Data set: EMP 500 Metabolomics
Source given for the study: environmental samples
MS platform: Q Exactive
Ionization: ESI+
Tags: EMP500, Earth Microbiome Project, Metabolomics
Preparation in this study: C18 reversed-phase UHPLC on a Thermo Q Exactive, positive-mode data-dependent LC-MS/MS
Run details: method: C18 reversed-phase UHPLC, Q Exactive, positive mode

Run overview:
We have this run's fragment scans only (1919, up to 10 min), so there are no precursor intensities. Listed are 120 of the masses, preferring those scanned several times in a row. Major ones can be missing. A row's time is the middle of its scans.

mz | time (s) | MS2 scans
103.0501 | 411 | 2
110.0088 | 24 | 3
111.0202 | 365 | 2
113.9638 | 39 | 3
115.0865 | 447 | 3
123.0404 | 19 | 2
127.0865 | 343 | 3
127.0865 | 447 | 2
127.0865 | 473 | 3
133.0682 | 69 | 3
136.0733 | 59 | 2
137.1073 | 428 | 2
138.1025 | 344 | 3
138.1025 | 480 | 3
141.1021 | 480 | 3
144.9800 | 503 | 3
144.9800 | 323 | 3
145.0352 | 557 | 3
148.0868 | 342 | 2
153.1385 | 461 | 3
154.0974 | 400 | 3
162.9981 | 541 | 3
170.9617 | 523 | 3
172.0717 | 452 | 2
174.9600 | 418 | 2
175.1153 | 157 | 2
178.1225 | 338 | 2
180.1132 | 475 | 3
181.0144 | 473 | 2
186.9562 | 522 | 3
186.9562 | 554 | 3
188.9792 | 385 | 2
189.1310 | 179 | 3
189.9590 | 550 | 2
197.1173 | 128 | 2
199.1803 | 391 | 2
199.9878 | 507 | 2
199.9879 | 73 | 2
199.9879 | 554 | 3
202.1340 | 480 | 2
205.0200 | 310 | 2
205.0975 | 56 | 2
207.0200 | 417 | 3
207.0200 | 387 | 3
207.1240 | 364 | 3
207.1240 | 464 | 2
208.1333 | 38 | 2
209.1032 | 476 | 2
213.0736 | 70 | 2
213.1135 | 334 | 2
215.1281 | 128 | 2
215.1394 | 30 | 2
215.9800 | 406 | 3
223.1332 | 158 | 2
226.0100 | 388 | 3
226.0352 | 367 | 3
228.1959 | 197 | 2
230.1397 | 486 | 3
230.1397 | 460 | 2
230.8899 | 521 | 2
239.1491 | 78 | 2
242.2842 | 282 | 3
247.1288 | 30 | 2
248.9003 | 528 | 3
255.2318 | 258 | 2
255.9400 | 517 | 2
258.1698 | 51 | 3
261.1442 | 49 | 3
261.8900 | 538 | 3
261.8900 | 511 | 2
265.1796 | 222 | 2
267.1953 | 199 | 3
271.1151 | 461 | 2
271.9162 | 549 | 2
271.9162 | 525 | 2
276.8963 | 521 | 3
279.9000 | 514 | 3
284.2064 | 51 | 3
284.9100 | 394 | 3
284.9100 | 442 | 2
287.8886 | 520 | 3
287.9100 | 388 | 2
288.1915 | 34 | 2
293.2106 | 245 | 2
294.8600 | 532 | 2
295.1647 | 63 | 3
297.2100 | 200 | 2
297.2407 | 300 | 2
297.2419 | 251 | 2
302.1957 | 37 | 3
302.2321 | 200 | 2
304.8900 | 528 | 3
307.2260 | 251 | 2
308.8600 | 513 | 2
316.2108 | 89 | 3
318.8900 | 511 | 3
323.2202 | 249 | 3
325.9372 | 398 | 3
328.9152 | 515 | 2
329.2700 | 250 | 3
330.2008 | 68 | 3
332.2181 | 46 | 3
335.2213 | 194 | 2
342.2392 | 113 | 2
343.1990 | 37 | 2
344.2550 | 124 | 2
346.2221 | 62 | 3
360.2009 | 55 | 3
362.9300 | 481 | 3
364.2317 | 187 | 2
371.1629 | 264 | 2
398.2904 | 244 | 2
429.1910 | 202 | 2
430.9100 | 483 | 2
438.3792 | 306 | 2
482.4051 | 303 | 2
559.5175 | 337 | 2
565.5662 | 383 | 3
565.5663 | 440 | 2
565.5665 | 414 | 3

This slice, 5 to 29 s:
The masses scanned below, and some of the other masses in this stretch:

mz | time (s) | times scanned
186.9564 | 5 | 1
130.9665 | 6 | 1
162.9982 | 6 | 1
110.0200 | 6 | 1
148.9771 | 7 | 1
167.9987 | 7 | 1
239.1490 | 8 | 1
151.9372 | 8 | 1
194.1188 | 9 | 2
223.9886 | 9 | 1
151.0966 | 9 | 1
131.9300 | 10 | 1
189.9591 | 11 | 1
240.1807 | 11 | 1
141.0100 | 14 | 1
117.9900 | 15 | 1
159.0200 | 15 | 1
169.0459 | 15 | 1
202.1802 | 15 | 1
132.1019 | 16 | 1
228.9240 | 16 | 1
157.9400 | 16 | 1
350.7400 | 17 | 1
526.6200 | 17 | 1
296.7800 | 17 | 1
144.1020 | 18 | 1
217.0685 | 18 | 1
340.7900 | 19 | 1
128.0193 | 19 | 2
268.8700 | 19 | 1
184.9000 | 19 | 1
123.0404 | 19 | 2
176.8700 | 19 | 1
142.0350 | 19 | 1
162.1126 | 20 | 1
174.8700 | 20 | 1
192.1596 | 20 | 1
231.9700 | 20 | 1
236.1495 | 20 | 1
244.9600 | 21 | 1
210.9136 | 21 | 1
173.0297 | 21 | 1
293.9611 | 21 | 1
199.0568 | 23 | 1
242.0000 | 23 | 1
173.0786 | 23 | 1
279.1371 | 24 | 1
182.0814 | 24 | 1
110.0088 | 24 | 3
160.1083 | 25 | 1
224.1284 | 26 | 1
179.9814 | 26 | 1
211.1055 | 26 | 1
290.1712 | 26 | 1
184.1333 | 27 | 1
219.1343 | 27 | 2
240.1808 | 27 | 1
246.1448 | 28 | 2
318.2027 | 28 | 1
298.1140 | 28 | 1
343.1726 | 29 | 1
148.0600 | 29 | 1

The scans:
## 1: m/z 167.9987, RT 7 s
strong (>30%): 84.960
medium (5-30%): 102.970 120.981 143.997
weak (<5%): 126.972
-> Reads as inorganic or metal-containing ion.

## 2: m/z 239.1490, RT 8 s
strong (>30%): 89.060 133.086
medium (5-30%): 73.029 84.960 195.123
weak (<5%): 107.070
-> Likely pentaethylene glycol, OCCOCCOCCOCCOCCO (C10H22O6, [M+H]+).
Fragment ions:
- 73.029 C3H5O2+
- 89.060 C4H9O2+
- 107.070 C4H11O3+
- 133.086 C6H13O3+
- 195.123 C8H19O5+
Structure candidates for C10H22O6 [M+H]+, most likely first:
- pentaethylene glycol, OCCOCCOCCOCCOCCO 85%
- not listed 15%

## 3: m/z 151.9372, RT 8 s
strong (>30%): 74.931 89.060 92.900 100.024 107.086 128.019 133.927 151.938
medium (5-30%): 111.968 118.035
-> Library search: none. No confident formula. Neutral losses: H2O to 133.927.

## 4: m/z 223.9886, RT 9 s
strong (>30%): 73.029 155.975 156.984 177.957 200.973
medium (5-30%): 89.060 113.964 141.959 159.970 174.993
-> Reads as inorganic or metal-containing ion.

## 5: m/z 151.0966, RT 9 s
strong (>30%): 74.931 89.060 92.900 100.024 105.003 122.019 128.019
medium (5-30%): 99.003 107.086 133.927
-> C6H15O4+; most likely C6H14O4 as [M+H]+. No structure assigned. Much of the strong signal is not assigned to this ion.

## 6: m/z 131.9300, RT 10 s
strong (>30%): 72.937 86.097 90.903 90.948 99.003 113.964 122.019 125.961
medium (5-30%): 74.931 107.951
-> Likely iron adduct ion: FeC2H3NCl+.

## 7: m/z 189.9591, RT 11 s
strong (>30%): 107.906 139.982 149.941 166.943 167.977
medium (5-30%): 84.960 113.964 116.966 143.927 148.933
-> Reads as inorganic or metal-containing ion.

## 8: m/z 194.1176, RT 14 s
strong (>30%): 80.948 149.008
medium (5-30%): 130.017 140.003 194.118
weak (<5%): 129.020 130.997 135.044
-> Ion formula probably C11H16NO2+. Much of the strong signal is not assigned to this ion.

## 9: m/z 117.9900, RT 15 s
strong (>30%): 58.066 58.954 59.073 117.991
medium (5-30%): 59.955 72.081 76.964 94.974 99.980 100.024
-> Likely magnesium adduct ion: MgC2H5NOCl+.

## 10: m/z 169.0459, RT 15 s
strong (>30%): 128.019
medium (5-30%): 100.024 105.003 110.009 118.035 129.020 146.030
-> Likely magnesium adduct ion: MgC5H9N2O3+.

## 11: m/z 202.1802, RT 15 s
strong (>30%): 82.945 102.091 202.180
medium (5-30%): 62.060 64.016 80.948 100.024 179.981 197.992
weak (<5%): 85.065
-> Composition C11H24NO2+; not identified further. A better scan would help confirm this.

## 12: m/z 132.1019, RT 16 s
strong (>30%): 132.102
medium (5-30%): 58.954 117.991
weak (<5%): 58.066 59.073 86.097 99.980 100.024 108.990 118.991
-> Ion formula probably C6H14NO2+.

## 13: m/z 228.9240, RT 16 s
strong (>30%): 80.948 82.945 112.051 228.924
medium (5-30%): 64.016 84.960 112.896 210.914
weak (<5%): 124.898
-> Reads as inorganic or metal-containing ion.

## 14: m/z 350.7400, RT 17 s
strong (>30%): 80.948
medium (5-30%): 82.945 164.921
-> Reads as inorganic or metal-containing ion.

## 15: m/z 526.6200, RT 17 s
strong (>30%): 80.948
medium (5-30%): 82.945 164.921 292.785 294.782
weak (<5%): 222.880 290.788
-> Reads as inorganic or metal-containing ion.

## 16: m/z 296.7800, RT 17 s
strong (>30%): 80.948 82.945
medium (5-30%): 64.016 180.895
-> Reads as inorganic or metal-containing ion.

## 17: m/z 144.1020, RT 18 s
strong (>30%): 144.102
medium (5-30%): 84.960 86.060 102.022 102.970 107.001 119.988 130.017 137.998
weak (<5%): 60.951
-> Ion formula probably C7H14NO2+.

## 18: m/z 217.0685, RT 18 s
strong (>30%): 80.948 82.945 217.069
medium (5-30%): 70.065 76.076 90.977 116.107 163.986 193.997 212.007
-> Reads as inorganic or metal-containing ion.

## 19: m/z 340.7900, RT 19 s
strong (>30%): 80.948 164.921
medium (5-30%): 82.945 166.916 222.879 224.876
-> Reads as inorganic or metal-containing ion.

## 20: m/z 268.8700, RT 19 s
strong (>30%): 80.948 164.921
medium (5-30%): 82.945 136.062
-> Reads as inorganic or metal-containing ion.

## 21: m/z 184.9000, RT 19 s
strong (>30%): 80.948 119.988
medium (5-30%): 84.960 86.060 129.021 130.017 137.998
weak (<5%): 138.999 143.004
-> Reads as inorganic or metal-containing ion. A better scan would help confirm this.

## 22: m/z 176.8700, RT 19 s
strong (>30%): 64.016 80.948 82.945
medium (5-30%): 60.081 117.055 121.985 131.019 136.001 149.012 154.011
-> Reads as inorganic or metal-containing ion. A better scan would help confirm this.

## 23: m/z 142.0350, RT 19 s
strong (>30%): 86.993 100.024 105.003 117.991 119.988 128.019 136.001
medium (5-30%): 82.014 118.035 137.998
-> Likely magnesium adduct ion: MgC4H8NO3+.

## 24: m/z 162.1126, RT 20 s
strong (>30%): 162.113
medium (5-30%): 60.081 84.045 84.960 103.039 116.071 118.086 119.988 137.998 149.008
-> Ion formula probably C7H16NO3+.

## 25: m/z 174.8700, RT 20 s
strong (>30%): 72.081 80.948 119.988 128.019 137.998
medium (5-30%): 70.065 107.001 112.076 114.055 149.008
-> Reads as inorganic or metal-containing ion. A better scan would help confirm this.

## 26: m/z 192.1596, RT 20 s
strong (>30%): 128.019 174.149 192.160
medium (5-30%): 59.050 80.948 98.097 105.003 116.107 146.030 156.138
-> Likely Triisopropanolamine, CC(O)CN(CC(C)O)CC(C)O (C9H21NO3, [M+H]+). Class: Organonitrogen compounds.
Fragment ions:
- 59.050 C3H7O+
- 98.097 C6H12N+
- 116.107 C6H14NO+
- 156.138 C9H18NO+
- 174.149 C9H20NO2+
- 192.160 C9H22NO3+ precursor
Structure candidates for C9H21NO3 [M+H]+, most likely first:
- Triisopropanolamine, CC(O)CN(CC(C)O)CC(C)O 88%
- not listed 12%

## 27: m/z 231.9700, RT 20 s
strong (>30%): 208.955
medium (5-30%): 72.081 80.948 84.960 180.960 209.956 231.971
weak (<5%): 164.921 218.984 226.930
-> Reads as inorganic or metal-containing ion.

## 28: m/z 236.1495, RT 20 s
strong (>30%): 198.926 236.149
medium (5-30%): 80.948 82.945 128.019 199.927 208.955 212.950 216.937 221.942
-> Ion formula probably C10H22NO5+. A better scan would help confirm this. Much of the strong signal is not assigned to this ion.

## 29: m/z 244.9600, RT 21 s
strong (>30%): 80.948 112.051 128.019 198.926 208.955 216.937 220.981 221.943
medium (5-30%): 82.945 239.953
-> Reads as inorganic or metal-containing ion.

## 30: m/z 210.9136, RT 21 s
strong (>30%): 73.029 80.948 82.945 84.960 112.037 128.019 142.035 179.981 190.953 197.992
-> Reads as inorganic or metal-containing ion. A better scan would help confirm this.

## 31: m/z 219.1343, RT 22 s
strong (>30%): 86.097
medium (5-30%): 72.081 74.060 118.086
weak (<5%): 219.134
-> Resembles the [M+H]+ spectrum of gamma-Glutamyl-2-aminobutyric acid (CCC(NC(=O)CCC(N)C(=O)O)C(=O)O, m/z 233.1132); the precursor differs by +H2 -O. That gives C9H18N2O4 ([M+H]+). Suggests a carbonyl reduced to CH2. The formula is firmer than the structure.
Fragment ions:
- 72.081 C4H10N+
- 74.060 C3H8NO+
- 86.097 C5H12N+
- 118.086 C5H12NO2+
- 219.134 C9H19N2O4+ precursor

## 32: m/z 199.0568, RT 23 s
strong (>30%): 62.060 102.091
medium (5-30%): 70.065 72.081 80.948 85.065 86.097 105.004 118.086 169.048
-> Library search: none. Ranked ion formulas (unconfirmed): C5H15N2O2S2+ 0.24.

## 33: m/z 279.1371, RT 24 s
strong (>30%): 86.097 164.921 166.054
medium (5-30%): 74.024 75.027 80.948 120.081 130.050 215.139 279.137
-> C11H23N2O4S+; most likely C11H22N2O4S as [M+H]+. No structure assigned.
Fragment ions:
- 74.024 C2H4NO2+
- 75.027 C3H7S+
- 86.097 C5H12N+
- 120.081 C8H10N+
- 130.050 C5H8NO3+
- 166.054 C5H12NO3S+
- 215.139 C10H19N2O3+
- 279.137 C11H23N2O4S+ precursor
Structure candidates for C11H22N2O4S [M+H]+, most likely first:
- Ile-Met(O), CCC(C)C(N)C(=O)NC(CC[S+](C)[O-])C(=O)O 32%
- CC(C)CC(N)C(=O)NC(CCS(C)=O)C(=O)O 9%
- not listed 59%

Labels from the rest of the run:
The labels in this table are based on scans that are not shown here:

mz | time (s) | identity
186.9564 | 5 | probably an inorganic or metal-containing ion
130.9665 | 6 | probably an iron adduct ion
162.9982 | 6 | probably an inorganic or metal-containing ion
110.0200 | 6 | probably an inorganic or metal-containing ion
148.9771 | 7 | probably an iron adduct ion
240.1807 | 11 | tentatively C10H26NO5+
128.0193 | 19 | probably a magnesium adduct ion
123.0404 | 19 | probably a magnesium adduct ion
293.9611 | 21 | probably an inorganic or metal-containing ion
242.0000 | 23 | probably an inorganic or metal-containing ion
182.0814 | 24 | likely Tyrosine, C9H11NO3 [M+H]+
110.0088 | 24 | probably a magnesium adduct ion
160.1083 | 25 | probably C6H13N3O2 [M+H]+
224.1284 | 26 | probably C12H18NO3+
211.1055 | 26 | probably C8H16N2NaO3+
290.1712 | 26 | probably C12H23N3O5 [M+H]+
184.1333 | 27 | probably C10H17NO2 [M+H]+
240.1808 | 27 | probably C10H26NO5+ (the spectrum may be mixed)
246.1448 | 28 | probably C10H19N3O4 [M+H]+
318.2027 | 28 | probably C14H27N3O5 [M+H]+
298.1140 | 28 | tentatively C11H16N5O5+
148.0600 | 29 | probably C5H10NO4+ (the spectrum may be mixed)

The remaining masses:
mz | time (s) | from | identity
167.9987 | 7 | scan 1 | probably an inorganic or metal-containing ion
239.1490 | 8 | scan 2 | likely pentaethylene glycol, C10H22O6 [M+H]+, usually a lab contaminant
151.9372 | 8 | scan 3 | not assigned
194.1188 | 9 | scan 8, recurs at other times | tentatively C11H16NO2+ (the spectrum may be mixed) (perhaps background, or a peak's tail)
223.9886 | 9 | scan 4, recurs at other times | probably an inorganic or metal-containing ion (perhaps background, or a peak's tail)
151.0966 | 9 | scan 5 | probably C6H14O4 [M+H]+ (the spectrum may be mixed)
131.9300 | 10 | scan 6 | probably an iron adduct ion
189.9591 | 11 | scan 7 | probably an inorganic or metal-containing ion
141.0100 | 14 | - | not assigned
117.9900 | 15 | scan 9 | probably a magnesium adduct ion
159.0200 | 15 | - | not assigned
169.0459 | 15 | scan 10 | probably a magnesium adduct ion
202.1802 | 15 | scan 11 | probably C11H24NO2+
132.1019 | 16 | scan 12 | tentatively C6H14NO2+
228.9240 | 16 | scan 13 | probably an inorganic or metal-containing ion
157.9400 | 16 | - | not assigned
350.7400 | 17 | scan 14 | probably an inorganic or metal-containing ion
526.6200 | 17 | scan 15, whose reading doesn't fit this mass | not assigned
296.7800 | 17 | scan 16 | probably an inorganic or metal-containing ion
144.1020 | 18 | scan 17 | tentatively C7H14NO2+
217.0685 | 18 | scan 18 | probably an inorganic or metal-containing ion
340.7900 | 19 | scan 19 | probably an inorganic or metal-containing ion
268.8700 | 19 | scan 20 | probably an inorganic or metal-containing ion
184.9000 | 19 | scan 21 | probably an inorganic or metal-containing ion
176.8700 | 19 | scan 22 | probably an inorganic or metal-containing ion
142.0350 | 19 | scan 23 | probably a magnesium adduct ion
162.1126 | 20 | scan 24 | tentatively C7H16NO3+
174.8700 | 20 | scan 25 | probably an inorganic or metal-containing ion
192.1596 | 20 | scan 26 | likely Triisopropanolamine, C9H21NO3 [M+H]+, usually a lab contaminant
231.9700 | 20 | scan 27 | probably an inorganic or metal-containing ion
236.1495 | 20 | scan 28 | tentatively C10H22NO5+ (the spectrum may be mixed)
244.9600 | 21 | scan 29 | probably an inorganic or metal-containing ion
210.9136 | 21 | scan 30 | probably an inorganic or metal-containing ion
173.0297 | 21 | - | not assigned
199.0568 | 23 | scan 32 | not assigned
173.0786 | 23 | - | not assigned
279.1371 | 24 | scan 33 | probably C11H22N2O4S [M+H]+
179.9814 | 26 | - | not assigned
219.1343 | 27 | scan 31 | probably C9H18N2O4 [M+H]+
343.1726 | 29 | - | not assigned